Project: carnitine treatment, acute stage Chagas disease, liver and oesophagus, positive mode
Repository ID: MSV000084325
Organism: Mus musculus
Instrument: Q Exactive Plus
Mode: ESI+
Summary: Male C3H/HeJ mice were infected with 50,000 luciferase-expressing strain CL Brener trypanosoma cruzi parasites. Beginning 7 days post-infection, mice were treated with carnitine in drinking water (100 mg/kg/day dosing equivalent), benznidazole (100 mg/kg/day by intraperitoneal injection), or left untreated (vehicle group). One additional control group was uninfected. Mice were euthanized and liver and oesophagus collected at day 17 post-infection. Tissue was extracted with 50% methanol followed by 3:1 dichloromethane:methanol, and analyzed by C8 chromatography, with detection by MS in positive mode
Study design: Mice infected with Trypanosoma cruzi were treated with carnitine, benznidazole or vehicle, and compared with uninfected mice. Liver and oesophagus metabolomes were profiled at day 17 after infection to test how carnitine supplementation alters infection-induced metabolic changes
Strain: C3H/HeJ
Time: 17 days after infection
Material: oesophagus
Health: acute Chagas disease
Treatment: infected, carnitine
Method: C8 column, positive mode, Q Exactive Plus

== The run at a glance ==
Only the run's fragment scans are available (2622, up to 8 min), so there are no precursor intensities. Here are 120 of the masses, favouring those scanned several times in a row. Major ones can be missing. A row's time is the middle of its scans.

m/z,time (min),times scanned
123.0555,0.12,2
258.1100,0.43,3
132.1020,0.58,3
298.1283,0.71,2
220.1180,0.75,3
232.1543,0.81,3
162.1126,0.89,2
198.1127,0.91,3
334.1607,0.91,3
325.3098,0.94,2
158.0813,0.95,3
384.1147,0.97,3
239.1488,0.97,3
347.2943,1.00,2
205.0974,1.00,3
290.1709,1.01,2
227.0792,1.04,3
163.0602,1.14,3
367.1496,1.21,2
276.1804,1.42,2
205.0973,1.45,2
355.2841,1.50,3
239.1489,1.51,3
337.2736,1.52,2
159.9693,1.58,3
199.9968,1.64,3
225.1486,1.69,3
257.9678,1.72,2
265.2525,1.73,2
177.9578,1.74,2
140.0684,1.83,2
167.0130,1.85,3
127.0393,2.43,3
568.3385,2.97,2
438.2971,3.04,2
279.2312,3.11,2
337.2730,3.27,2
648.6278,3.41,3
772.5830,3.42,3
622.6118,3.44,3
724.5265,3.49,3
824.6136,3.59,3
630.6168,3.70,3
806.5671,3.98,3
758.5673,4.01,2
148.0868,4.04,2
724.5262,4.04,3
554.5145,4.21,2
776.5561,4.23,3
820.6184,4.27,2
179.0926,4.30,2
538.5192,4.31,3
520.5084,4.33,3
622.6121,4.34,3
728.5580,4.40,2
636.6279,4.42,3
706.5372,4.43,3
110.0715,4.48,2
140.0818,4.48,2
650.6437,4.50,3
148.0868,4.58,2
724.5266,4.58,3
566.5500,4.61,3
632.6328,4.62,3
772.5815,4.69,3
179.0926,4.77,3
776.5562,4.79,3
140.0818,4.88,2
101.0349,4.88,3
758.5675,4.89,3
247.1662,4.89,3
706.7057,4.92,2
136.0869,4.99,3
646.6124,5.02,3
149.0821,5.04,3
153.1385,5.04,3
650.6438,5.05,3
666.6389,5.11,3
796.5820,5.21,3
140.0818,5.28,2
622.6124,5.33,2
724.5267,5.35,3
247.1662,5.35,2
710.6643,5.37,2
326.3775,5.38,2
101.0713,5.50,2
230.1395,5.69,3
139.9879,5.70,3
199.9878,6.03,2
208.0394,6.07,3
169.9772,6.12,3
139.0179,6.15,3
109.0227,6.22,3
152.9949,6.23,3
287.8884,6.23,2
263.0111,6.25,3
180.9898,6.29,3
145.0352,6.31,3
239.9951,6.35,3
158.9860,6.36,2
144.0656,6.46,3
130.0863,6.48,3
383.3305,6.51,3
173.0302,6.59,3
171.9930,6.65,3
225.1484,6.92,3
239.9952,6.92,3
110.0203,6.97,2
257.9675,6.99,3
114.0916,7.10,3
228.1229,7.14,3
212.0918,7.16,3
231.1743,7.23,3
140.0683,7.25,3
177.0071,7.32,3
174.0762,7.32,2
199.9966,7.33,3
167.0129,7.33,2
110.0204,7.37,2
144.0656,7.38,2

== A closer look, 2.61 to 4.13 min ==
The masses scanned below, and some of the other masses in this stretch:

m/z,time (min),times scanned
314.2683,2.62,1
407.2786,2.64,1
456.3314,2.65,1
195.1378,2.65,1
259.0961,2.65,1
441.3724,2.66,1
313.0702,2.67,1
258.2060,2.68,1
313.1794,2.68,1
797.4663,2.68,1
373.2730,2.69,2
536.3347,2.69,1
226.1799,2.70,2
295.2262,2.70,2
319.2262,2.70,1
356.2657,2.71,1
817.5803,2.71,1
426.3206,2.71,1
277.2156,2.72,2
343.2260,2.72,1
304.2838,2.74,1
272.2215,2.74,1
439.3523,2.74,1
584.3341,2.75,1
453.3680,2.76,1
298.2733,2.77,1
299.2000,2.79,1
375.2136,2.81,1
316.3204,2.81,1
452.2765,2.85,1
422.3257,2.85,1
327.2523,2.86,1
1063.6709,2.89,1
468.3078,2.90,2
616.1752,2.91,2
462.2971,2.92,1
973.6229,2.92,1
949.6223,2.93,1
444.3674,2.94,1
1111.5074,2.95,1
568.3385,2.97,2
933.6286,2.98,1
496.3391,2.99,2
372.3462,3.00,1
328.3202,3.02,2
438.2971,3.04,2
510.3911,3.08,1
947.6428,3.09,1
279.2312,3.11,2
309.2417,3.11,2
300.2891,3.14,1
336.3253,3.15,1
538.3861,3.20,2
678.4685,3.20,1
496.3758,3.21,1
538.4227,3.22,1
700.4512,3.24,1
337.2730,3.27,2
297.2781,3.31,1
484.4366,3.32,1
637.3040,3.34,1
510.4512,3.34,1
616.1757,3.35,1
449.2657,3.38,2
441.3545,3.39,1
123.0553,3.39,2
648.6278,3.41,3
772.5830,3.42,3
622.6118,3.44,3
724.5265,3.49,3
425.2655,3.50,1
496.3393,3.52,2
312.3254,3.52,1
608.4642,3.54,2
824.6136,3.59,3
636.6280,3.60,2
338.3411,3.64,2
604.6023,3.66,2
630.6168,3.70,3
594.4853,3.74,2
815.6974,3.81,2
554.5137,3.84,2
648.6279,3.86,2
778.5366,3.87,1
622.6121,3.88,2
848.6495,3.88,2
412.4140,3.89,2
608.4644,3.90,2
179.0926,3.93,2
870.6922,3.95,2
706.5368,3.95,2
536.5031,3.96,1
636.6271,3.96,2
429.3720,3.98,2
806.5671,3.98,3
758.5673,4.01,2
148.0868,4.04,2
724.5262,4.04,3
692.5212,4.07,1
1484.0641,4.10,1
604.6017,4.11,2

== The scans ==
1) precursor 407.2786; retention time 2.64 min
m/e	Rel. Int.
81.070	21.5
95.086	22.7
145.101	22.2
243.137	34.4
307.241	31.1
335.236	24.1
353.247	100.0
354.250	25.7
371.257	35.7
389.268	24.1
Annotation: Tentative: 3-alpha-7-beta-12-keto (C24H38O5, [M+H]+), CC(CCC(=O)O)C1CCC2C3C(O)CC4CC(O)CCC4(C)C3CC(=O)C12C, or a close isomer. Belongs to Steroids and steroid derivatives.
Peak assignments:
- 389.268 = C24H37O4+ loss of H2O
- 371.257 = C24H35O3+ loss of 2 H2O
- 353.247 = C24H33O2+ loss of 3 H2O
- 335.236 = C24H31O+
- 145.101 = C11H13+
- 95.086 = C7H11+
- 81.070 = C6H9+

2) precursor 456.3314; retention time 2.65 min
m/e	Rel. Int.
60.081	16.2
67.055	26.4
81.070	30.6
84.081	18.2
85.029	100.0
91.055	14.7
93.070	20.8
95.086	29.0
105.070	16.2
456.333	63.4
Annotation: Level 3: CAR 18:2;O2 | C25H45NO6 | [M+H]+.
Peak assignments:
- 456.333 = C25H46NO6+ (precursor)
- 105.070 = C8H9+
- 95.086 = C7H11+
- 93.070 = C7H9+
- 91.055 = C7H7+
- 85.029 = C4H5O2+
- 84.081 = C5H10N+
- 81.070 = C6H9+
- 67.055 = C5H7+
- 60.081 = C3H10N+

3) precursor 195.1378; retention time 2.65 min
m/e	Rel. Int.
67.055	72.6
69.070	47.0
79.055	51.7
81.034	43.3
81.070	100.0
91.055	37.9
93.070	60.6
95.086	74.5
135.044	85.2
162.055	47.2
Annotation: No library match. Formula: undetermined. Fragments with one fitting formula: 95.086 C7H11+, 93.070 C7H9+, 91.055 C7H7+, 81.070 C6H9+, 81.034 C5H5O+, 79.055 C6H7+, 69.070 C5H9+, 67.055 C5H7+.

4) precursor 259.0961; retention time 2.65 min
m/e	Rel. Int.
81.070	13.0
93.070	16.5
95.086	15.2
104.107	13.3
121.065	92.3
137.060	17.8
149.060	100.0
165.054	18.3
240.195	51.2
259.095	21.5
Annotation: C15H14O4, seen as [M+H]+; assigned to O-Desmethylangolensin, CC(C(=O)c1ccc(O)cc1O)c1ccc(O)cc1. Class: Stilbenes.
Candidates for C15H14O4 [M+H]+, with the chance of each:
- O-Desmethylangolensin, CC(C(=O)c1ccc(O)cc1O)c1ccc(O)cc1, p=93%
- not listed, p=7%
Peak assignments:
- 259.095 = C15H15O4+ (precursor)
- 165.054 = C9H9O3+ (*C(C)C(=O)c1ccc(O)cc1O)
- 149.060 = C9H9O2+ (*C(=O)C(C)c1ccc(O)cc1)
- 137.060 = C8H9O2+
- 121.065 = C8H9O+ (*C(C)c1ccc(O)cc1)
- 95.086 = C7H11+
- 93.070 = C7H9+
- 81.070 = C6H9+

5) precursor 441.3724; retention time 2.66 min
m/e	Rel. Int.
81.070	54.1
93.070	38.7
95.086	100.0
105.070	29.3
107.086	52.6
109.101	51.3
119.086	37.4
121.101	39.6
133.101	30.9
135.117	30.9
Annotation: The ion is C30H49O2+. Class: Prenol lipids.
Peak assignments:
- 135.117 = C10H15+
- 133.101 = C10H13+
- 121.101 = C9H13+
- 119.086 = C9H11+
- 109.101 = C8H13+
- 107.086 = C8H11+
- 105.070 = C8H9+
- 95.086 = C7H11+
- 93.070 = C7H9+
- 81.070 = C6H9+

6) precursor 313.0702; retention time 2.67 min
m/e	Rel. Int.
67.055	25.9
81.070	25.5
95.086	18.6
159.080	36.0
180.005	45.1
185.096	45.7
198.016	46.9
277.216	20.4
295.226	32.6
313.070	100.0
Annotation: Ion C17H13O6+, likely [M+H]+ of C17H12O6; structure open.

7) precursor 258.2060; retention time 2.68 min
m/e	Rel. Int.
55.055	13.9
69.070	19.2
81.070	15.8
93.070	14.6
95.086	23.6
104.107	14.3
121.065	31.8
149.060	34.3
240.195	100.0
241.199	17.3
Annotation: Ion C14H28NO3+, likely [M+H]+ of C14H27NO3; structure open.
Candidates for C14H27NO3 [M+H]+, with the chance of each:
- 14-amino-14-oxotetradecanoic acid, NC(=O)CCCCCCCCCCCCC(=O)O (in silico), p=19%
- not listed, p=81%
Peak assignments:
- 240.195 = C14H26NO2+ loss of H2O
- 121.065 = C8H9O+
- 104.107 = C5H14NO+
- 95.086 = C7H11+
- 93.070 = C7H9+
- 81.070 = C6H9+
- 69.070 = C5H9+
- 55.055 = C4H7+

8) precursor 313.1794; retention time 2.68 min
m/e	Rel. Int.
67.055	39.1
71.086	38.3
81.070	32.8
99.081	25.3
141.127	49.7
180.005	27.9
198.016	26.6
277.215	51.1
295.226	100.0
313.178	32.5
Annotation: Ion formula probably C20H25O3+. This ion alone may not settle the call.
Peak assignments:
- 313.178 = C20H25O3+ (precursor)
- 141.127 = C9H17O+
- 99.081 = C6H11O+
- 81.070 = C6H9+
- 71.086 = C5H11+
- 67.055 = C5H7+

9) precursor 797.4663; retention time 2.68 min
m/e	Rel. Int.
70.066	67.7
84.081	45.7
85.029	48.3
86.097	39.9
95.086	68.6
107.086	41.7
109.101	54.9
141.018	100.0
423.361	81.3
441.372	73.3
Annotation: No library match. Formula: undetermined. Fragments with one fitting formula: 109.101 C8H13+, 107.086 C8H11+, 95.086 C7H11+, 86.097 C5H12N+, 85.029 C4H5O2+, 84.081 C5H10N+, 70.066 C4H8N+.

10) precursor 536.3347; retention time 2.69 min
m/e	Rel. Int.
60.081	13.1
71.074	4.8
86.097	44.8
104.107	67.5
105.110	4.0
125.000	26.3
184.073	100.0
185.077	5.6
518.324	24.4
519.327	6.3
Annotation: Ion C26H51NO8P+, likely [M+H]+ of C26H50NO8P; structure open. Class: Glycerophospholipids.
Peak assignments:
- 518.324 = C26H49NO7P+ loss of H2O
- 184.073 = C5H15NO4P+
- 125.000 = C2H6O4P+
- 104.107 = C5H14NO+
- 86.097 = C5H12N+
- 60.081 = C3H10N+

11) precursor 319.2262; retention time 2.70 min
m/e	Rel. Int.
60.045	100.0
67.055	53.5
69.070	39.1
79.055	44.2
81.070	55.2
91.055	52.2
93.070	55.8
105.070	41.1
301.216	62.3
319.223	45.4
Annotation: The ion is C20H31O3+.
Peak assignments:
- 301.216 = C20H29O2+ loss of H2O
- 105.070 = C8H9+
- 93.070 = C7H9+
- 91.055 = C7H7+
- 81.070 = C6H9+
- 79.055 = C6H7+
- 69.070 = C5H9+
- 67.055 = C5H7+

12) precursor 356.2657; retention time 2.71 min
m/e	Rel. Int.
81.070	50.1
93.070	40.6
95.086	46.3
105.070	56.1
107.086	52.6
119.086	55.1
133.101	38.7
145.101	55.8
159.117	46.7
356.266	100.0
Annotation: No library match. Formula: undetermined. Fragments with one fitting formula: 159.117 C12H15+, 145.101 C11H13+, 133.101 C10H13+, 119.086 C9H11+, 107.086 C8H11+, 105.070 C8H9+, 95.086 C7H11+, 93.070 C7H9+, 81.070 C6H9+.

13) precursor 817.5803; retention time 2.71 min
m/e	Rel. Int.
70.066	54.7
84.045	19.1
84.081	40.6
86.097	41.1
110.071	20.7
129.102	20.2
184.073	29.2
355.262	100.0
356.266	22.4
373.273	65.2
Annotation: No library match. Formula: undetermined. Fragments with one fitting formula: 110.071 C5H8N3+, 86.097 C5H12N+, 84.081 C5H10N+, 84.045 C4H6NO+, 70.066 C4H8N+.

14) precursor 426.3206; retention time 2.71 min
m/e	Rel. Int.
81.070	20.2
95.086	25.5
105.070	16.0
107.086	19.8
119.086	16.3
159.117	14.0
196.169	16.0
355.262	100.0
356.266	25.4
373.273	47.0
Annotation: The ion is C24H44NO5+. Class: Steroids and steroid derivatives.
Peak assignments:
- 373.273 = C24H37O3+ loss of 2 H2O + NH3
- 355.262 = C24H35O2+
- 196.169 = C12H22NO+
- 159.117 = C12H15+
- 119.086 = C9H11+
- 107.086 = C8H11+
- 105.070 = C8H9+
- 95.086 = C7H11+
- 81.070 = C6H9+

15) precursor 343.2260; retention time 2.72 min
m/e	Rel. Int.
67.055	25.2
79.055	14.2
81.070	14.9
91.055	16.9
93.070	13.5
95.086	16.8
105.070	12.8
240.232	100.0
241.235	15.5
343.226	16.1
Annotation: The ion is C22H31O3+.
Candidates, with the chance of each:
- Iloprost, CC#CCC(C)C(O)C=CC1C(O)CC2CC(=CCCCC(=O)O)CC21 as [M+H-H2O]+, p=6%
- C#CC1(O)CCC2C3CCC4=CC(OC(C)=O)CCC4C3CCC21C as [M+H]+, p=4%
- not listed, p=90%
Peak assignments:
- 343.226 = C22H31O3+ (precursor)
- 105.070 = C8H9+
- 95.086 = C7H11+
- 93.070 = C7H9+
- 91.055 = C7H7+
- 81.070 = C6H9+
- 79.055 = C6H7+
- 67.055 = C5H7+

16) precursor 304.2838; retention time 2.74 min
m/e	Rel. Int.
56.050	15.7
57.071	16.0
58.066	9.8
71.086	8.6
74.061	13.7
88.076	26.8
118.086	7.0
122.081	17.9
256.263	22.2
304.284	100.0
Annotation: [M+H]+ of C17H37NO3; a weak lead is N,N-bis(2-hydroxyethyl)tridecan-1-amine oxide, CCCCCCCCCCCCC[N+]([O-])(CCO)CCO or something close to it. Class: Organonitrogen compounds.
Peak assignments:
- 304.284 = C17H38NO3+ (precursor)
- 256.263 = C16H34NO+ loss of CH4O2
- 122.081 = C4H12NO3+
- 118.086 = C5H12NO2+
- 88.076 = C4H10NO+
- 74.061 = C3H8NO+
- 71.086 = C5H11+
- 58.066 = C3H8N+
- 57.071 = C4H9+
- 56.050 = C3H6N+

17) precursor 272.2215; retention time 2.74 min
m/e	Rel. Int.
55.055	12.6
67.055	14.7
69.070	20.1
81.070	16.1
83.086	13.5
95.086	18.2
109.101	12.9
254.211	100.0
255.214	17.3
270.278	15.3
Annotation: Ion C15H30NO3+, likely [M+H]+ of C15H29NO3; structure open.
Candidates for C15H29NO3 [M+H]+, with the chance of each:
- 15-amino-15-oxopentadecanoic acid, NC(=O)CCCCCCCCCCCCCC(=O)O (in silico), p=16%
- not listed, p=84%
Peak assignments:
- 254.211 = C15H28NO2+ loss of H2O
- 109.101 = C8H13+
- 95.086 = C7H11+
- 83.086 = C6H11+
- 81.070 = C6H9+
- 69.070 = C5H9+
- 67.055 = C5H7+
- 55.055 = C4H7+

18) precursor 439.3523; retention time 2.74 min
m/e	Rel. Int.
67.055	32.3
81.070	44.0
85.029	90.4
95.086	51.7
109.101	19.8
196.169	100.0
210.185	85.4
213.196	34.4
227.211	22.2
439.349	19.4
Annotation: The ion is C25H47N2O4+.
Peak assignments:
- 439.349 = C25H47N2O4+ (precursor)
- 227.211 = C13H27N2O+
- 213.196 = C12H25N2O+
- 210.185 = C13H24NO+
- 196.169 = C12H22NO+
- 109.101 = C8H13+
- 95.086 = C7H11+
- 85.029 = C4H5O2+
- 81.070 = C6H9+
- 67.055 = C5H7+

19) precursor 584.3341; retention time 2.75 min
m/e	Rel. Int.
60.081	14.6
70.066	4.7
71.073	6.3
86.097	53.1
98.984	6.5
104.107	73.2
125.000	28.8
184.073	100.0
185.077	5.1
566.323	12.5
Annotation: A weak lead: LPC 22:6;O, C30H50NO8P, [M+H]+.
Peak assignments:
- 566.323 = C30H49NO7P+ loss of H2O
- 184.073 = C5H15NO4P+
- 125.000 = C2H6O4P+
- 104.107 = C5H14NO+
- 98.984 = H4O4P+
- 86.097 = C5H12N+
- 70.066 = C4H8N+
- 60.081 = C3H10N+

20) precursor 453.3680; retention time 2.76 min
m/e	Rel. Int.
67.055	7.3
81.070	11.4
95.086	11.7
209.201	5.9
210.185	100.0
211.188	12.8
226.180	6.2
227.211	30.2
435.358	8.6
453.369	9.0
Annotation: Ion formula probably C26H49N2O4+.
Peak assignments:
- 453.369 = C26H49N2O4+ (precursor)
- 435.358 = C26H47N2O3+ loss of H2O
- 227.211 = C13H27N2O+
- 226.180 = C13H24NO2+
- 210.185 = C13H24NO+
- 209.201 = C13H25N2+
- 95.086 = C7H11+
- 81.070 = C6H9+
- 67.055 = C5H7+

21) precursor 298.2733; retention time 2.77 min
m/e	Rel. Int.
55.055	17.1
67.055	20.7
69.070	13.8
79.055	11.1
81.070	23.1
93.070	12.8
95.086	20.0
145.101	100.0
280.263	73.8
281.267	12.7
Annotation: The ion is C18H36NO2+.
Peak assignments:
- 280.263 = C18H34NO+ loss of H2O
- 145.101 = C11H13+
- 95.086 = C7H11+
- 93.070 = C7H9+
- 81.070 = C6H9+
- 79.055 = C6H7+
- 69.070 = C5H9+
- 67.055 = C5H7+
- 55.055 = C4H7+

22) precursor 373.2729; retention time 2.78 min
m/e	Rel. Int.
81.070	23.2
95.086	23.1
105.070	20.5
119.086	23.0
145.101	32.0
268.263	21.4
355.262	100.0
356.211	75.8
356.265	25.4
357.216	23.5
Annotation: The ion is C24H37O3+. Class: Steroids and steroid derivatives.
Peak assignments:
- 355.262 = C24H35O2+ loss of H2O
- 145.101 = C11H13+
- 119.086 = C9H11+
- 105.070 = C8H9+
- 95.086 = C7H11+
- 81.070 = C6H9+

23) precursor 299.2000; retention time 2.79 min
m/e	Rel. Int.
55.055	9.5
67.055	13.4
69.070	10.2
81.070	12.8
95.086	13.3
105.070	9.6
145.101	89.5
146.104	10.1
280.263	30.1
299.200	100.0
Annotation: The ion is C20H27O2+.
Candidates, with the chance of each:
- CC(C)(O)c1ccc2c(c1)CCC1C(C)(C(=O)O)CCCC21C as [M+H-H2O]+, p=24%
- C=CCc1ccc2c(c1)CCC1C(C)(C(=O)O)CCCC21C as [M+H]+, p=5%
- 3,4-didehydroretinoic acid, CC(C=CC1=C(C)C=CCC1(C)C)=CC=CC(C)=CC(=O)O as [M+H]+, p=4%
- not listed, p=67%
Peak assignments:
- 299.200 = C20H27O2+ (precursor)
- 145.101 = C11H13+
- 105.070 = C8H9+
- 95.086 = C7H11+
- 81.070 = C6H9+
- 69.070 = C5H9+
- 67.055 = C5H7+
- 55.055 = C4H7+

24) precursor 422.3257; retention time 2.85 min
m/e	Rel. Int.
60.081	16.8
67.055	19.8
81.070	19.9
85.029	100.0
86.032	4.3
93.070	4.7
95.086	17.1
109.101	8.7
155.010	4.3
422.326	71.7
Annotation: [M+H]+ of CAR 18:3, C25H43NO4 (rule-based lipid annotation). The chain is known only by its carbons and double bonds.
Peak assignments:
- 422.326 = C25H44NO4+ (precursor)
- 109.101 = C8H13+
- 95.086 = C7H11+
- 93.070 = C7H9+
- 85.029 = C4H5O2+
- 81.070 = C6H9+
- 67.055 = C5H7+
- 60.081 = C3H10N+

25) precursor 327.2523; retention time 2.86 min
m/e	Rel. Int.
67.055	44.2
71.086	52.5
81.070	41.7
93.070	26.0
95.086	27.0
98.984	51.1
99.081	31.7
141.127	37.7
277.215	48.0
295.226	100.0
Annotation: Ion C19H35O4+, likely [M+H]+ of C19H34O4; structure open.
Peak assignments:
- 295.226 = C18H31O3+ loss of CH4O
- 277.215 = C18H29O2+
- 141.127 = C9H17O+
- 99.081 = C6H11O+
- 95.086 = C7H11+
- 93.070 = C7H9+
- 81.070 = C6H9+
- 71.086 = C5H11+
- 67.055 = C5H7+

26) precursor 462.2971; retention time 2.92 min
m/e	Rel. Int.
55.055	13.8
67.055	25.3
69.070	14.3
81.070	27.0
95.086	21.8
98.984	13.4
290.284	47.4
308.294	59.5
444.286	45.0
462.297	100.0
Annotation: The ion is C23H45NO6P+. Class: Glycerophospholipids.
Peak assignments:
- 462.297 = C23H45NO6P+ (precursor)
- 444.286 = C23H43NO5P+ loss of H2O
- 308.294 = C20H38NO+
- 290.284 = C20H36N+
- 98.984 = H4O4P+
- 95.086 = C7H11+
- 81.070 = C6H9+
- 69.070 = C5H9+
- 67.055 = C5H7+
- 55.055 = C4H7+

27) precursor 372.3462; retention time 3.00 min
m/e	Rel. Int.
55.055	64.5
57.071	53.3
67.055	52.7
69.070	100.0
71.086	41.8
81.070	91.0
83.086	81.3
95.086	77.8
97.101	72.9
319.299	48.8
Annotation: The ion is C22H46NO3+.
Peak assignments:
- 319.299 = C22H39O+ loss of 2 H2O + NH3
- 97.101 = C7H13+
- 95.086 = C7H11+
- 83.086 = C6H11+
- 81.070 = C6H9+
- 71.086 = C5H11+
- 69.070 = C5H9+
- 67.055 = C5H7+
- 57.071 = C4H9+
- 55.055 = C4H7+

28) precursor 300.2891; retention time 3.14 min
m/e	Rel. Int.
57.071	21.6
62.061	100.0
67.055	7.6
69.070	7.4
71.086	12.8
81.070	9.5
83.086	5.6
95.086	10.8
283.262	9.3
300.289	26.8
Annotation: Palmitoylethanolamide, C18H37NO2, [M+H]+, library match (level 2). SMILES CCCCCCCCCCCCCCCC(=O)NCCO In shorthand, NAE 16:0. Chain isomers are possible. Compound class: Carboximidic acids and derivatives.
Peak assignments:
- 300.289 = C18H38NO2+ (precursor)
- 95.086 = C7H11+
- 83.086 = C6H11+
- 81.070 = C6H9+
- 71.086 = C5H11+
- 69.070 = C5H9+
- 67.055 = C5H7+
- 62.061 = C2H8NO+
- 57.071 = C4H9+

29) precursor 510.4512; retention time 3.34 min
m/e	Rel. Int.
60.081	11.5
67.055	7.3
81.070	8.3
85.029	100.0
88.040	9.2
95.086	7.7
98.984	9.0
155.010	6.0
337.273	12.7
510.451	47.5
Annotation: Level 3: CAR 24:1 | C31H59NO4 | [M+H]+.
Peak assignments:
- 510.451 = C31H60NO4+ (precursor)
- 337.273 = C21H37O3+
- 95.086 = C7H11+
- 88.040 = C3H6NO2+
- 85.029 = C4H5O2+
- 81.070 = C6H9+
- 67.055 = C5H7+
- 60.081 = C3H10N+

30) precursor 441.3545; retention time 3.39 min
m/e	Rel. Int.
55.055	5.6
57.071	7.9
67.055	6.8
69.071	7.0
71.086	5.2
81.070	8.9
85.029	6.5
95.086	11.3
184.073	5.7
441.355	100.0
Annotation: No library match. Formula: undetermined. Fragments with one fitting formula: 95.086 C7H11+, 85.029 C4H5O2+, 81.070 C6H9+, 71.086 C5H11+, 69.071 C5H9+, 67.055 C5H7+, 57.071 C4H9+, 55.055 C4H7+.

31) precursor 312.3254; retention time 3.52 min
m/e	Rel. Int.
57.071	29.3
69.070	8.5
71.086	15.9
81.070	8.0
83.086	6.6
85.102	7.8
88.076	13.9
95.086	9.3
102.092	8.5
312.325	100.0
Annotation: Ion C20H42NO+, likely [M+H]+ of C20H41NO; structure open.
Candidates for C20H41NO [M+H]+, with the chance of each:
- Icosanamide, CCCCCCCCCCCCCCCCCCCC(N)=O, p=14%
- not listed, p=86%
Peak assignments:
- 312.325 = C20H42NO+ (precursor)
- 102.092 = C5H12NO+
- 95.086 = C7H11+
- 88.076 = C4H10NO+
- 85.102 = C6H13+
- 83.086 = C6H11+
- 81.070 = C6H9+
- 71.086 = C5H11+
- 69.070 = C5H9+
- 57.071 = C4H9+

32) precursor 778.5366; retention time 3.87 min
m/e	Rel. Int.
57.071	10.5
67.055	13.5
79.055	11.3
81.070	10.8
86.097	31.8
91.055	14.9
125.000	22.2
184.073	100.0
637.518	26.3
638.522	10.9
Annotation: Ion formula probably C44H77NO8P+.
Peak assignments:
- 184.073 = C5H15NO4P+
- 125.000 = C2H6O4P+
- 91.055 = C7H7+
- 86.097 = C5H12N+
- 81.070 = C6H9+
- 79.055 = C6H7+
- 67.055 = C5H7+
- 57.071 = C4H9+

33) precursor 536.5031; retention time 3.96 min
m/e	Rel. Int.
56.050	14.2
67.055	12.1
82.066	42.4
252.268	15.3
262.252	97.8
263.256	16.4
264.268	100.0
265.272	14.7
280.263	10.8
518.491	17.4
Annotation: Level 3: Cer 34:2;O2 | C34H65NO3 | [M+H]+. Only the total of carbons and double bonds is known.
Peak assignments:
- 280.263 = C18H34NO+
- 264.268 = C18H34N+
- 262.252 = C18H32N+
- 82.066 = C5H8N+
- 67.055 = C5H7+
- 56.050 = C3H6N+

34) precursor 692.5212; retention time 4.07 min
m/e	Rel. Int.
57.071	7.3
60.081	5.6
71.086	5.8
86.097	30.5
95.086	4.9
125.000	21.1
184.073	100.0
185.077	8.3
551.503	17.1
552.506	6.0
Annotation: The ion is C37H75NO8P+. Class: Glycerophospholipids.
Peak assignments:
- 551.503 = C35H67O4+
- 184.073 = C5H15NO4P+
- 125.000 = C2H6O4P+
- 95.086 = C7H11+
- 86.097 = C5H12N+
- 71.086 = C5H11+
- 60.081 = C3H10N+
- 57.071 = C4H9+

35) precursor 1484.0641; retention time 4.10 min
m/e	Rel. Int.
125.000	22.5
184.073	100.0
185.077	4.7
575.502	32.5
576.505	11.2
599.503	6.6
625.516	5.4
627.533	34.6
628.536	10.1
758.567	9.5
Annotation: [2M+H]+ of PE 36:3, C41H76NO8P. This ion alone may not settle the call.
Peak assignments:
- 184.073 = C5H15NO4P+
- 125.000 = C2H6O4P+

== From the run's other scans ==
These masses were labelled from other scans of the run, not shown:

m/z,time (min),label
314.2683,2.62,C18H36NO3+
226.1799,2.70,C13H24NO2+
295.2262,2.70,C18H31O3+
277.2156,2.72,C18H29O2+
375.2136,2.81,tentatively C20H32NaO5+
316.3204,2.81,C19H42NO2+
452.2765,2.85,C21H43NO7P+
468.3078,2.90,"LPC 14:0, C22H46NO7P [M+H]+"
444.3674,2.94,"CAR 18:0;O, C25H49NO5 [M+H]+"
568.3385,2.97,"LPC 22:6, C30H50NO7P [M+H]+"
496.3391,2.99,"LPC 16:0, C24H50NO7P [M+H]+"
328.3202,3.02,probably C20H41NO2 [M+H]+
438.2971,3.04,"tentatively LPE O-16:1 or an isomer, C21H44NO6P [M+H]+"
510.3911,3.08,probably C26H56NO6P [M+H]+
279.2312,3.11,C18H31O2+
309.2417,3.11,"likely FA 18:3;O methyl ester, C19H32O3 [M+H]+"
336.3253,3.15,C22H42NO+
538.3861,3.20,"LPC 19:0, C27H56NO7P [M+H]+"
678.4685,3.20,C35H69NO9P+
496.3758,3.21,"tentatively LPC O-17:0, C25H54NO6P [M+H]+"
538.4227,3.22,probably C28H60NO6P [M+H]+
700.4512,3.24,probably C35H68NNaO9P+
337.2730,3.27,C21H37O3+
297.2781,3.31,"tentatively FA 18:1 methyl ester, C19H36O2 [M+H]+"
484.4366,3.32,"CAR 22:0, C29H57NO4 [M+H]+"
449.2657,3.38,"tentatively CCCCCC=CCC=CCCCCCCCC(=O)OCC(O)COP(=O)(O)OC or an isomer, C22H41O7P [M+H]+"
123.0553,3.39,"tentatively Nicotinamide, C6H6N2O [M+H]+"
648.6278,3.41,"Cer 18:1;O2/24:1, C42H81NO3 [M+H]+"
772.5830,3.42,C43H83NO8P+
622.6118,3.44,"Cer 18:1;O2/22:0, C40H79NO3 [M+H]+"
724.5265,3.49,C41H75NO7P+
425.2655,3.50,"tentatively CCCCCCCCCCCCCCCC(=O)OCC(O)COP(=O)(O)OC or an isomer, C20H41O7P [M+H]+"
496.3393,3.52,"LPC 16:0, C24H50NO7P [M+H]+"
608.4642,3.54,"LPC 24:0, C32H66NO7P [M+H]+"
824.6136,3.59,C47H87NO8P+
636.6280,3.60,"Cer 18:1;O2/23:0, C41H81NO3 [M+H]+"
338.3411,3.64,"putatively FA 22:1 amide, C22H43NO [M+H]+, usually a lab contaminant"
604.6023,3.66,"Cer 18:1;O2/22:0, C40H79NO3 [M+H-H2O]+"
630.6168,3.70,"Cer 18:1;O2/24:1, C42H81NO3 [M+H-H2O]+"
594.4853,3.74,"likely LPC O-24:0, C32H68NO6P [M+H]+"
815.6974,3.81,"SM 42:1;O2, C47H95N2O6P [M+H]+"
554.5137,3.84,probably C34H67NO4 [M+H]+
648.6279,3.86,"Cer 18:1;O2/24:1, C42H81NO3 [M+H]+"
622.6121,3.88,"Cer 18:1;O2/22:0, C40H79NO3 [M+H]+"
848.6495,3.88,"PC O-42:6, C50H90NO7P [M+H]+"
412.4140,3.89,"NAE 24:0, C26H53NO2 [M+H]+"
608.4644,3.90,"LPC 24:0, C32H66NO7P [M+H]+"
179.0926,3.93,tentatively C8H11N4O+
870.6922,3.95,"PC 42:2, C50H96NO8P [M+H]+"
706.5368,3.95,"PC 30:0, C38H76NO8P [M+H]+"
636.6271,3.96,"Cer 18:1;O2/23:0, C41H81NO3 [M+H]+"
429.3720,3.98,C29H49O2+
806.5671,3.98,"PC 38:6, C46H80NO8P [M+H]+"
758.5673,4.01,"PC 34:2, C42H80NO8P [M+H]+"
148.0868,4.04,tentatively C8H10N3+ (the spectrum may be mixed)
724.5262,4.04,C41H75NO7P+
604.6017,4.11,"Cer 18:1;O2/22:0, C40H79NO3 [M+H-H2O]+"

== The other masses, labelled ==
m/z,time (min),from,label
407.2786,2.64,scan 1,"tentatively 3-alpha-7-beta-12-keto or an isomer, C24H38O5 [M+H]+"
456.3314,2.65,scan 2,"CAR 18:2;O2, C25H45NO6 [M+H]+"
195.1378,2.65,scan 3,unassigned
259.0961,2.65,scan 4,"O-Desmethylangolensin, C15H14O4 [M+H]+"
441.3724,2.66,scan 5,C30H49O2+
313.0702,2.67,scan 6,probably C17H12O6 [M+H]+
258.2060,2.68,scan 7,probably C14H27NO3 [M+H]+
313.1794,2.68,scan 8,tentatively C20H25O3+
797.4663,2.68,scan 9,unassigned
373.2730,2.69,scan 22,C24H37O3+
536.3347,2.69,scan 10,probably C26H50NO8P [M+H]+
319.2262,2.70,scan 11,C20H31O3+
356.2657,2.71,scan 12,unassigned
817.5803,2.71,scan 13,unassigned
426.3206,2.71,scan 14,C24H44NO5+
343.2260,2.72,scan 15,C22H31O3+
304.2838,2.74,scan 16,"tentatively N,N-bis(2-hydroxyethyl)tridecan-1-amine oxide or an isomer, C17H37NO3 [M+H]+, usually a lab contaminant"
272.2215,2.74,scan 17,probably C15H29NO3 [M+H]+
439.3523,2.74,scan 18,C25H47N2O4+
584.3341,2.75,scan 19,"tentatively LPC 22:6;O, C30H50NO8P [M+H]+"
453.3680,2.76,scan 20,tentatively C26H49N2O4+
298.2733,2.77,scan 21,C18H36NO2+
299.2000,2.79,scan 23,C20H27O2+
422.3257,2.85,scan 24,"CAR 18:3, C25H43NO4 [M+H]+"
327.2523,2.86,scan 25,probably C19H34O4 [M+H]+
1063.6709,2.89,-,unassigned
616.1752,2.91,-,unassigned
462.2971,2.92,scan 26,C23H45NO6P+
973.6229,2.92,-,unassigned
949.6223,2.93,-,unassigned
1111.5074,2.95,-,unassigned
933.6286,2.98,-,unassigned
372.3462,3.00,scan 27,C22H46NO3+
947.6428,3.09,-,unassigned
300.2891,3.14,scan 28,"putatively Palmitoylethanolamide or an isomer, C18H37NO2 [M+H]+"
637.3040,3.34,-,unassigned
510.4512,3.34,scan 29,"CAR 24:1, C31H59NO4 [M+H]+"
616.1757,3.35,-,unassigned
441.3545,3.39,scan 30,unassigned
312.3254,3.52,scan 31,probably C20H41NO [M+H]+
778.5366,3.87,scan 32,tentatively C44H77NO8P+
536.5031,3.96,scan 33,"Cer 34:2;O2, C34H65NO3 [M+H]+"
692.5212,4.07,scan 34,C37H75NO8P+
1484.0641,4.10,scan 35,"likely PE 36:3, C41H76NO8P [2M+H]+"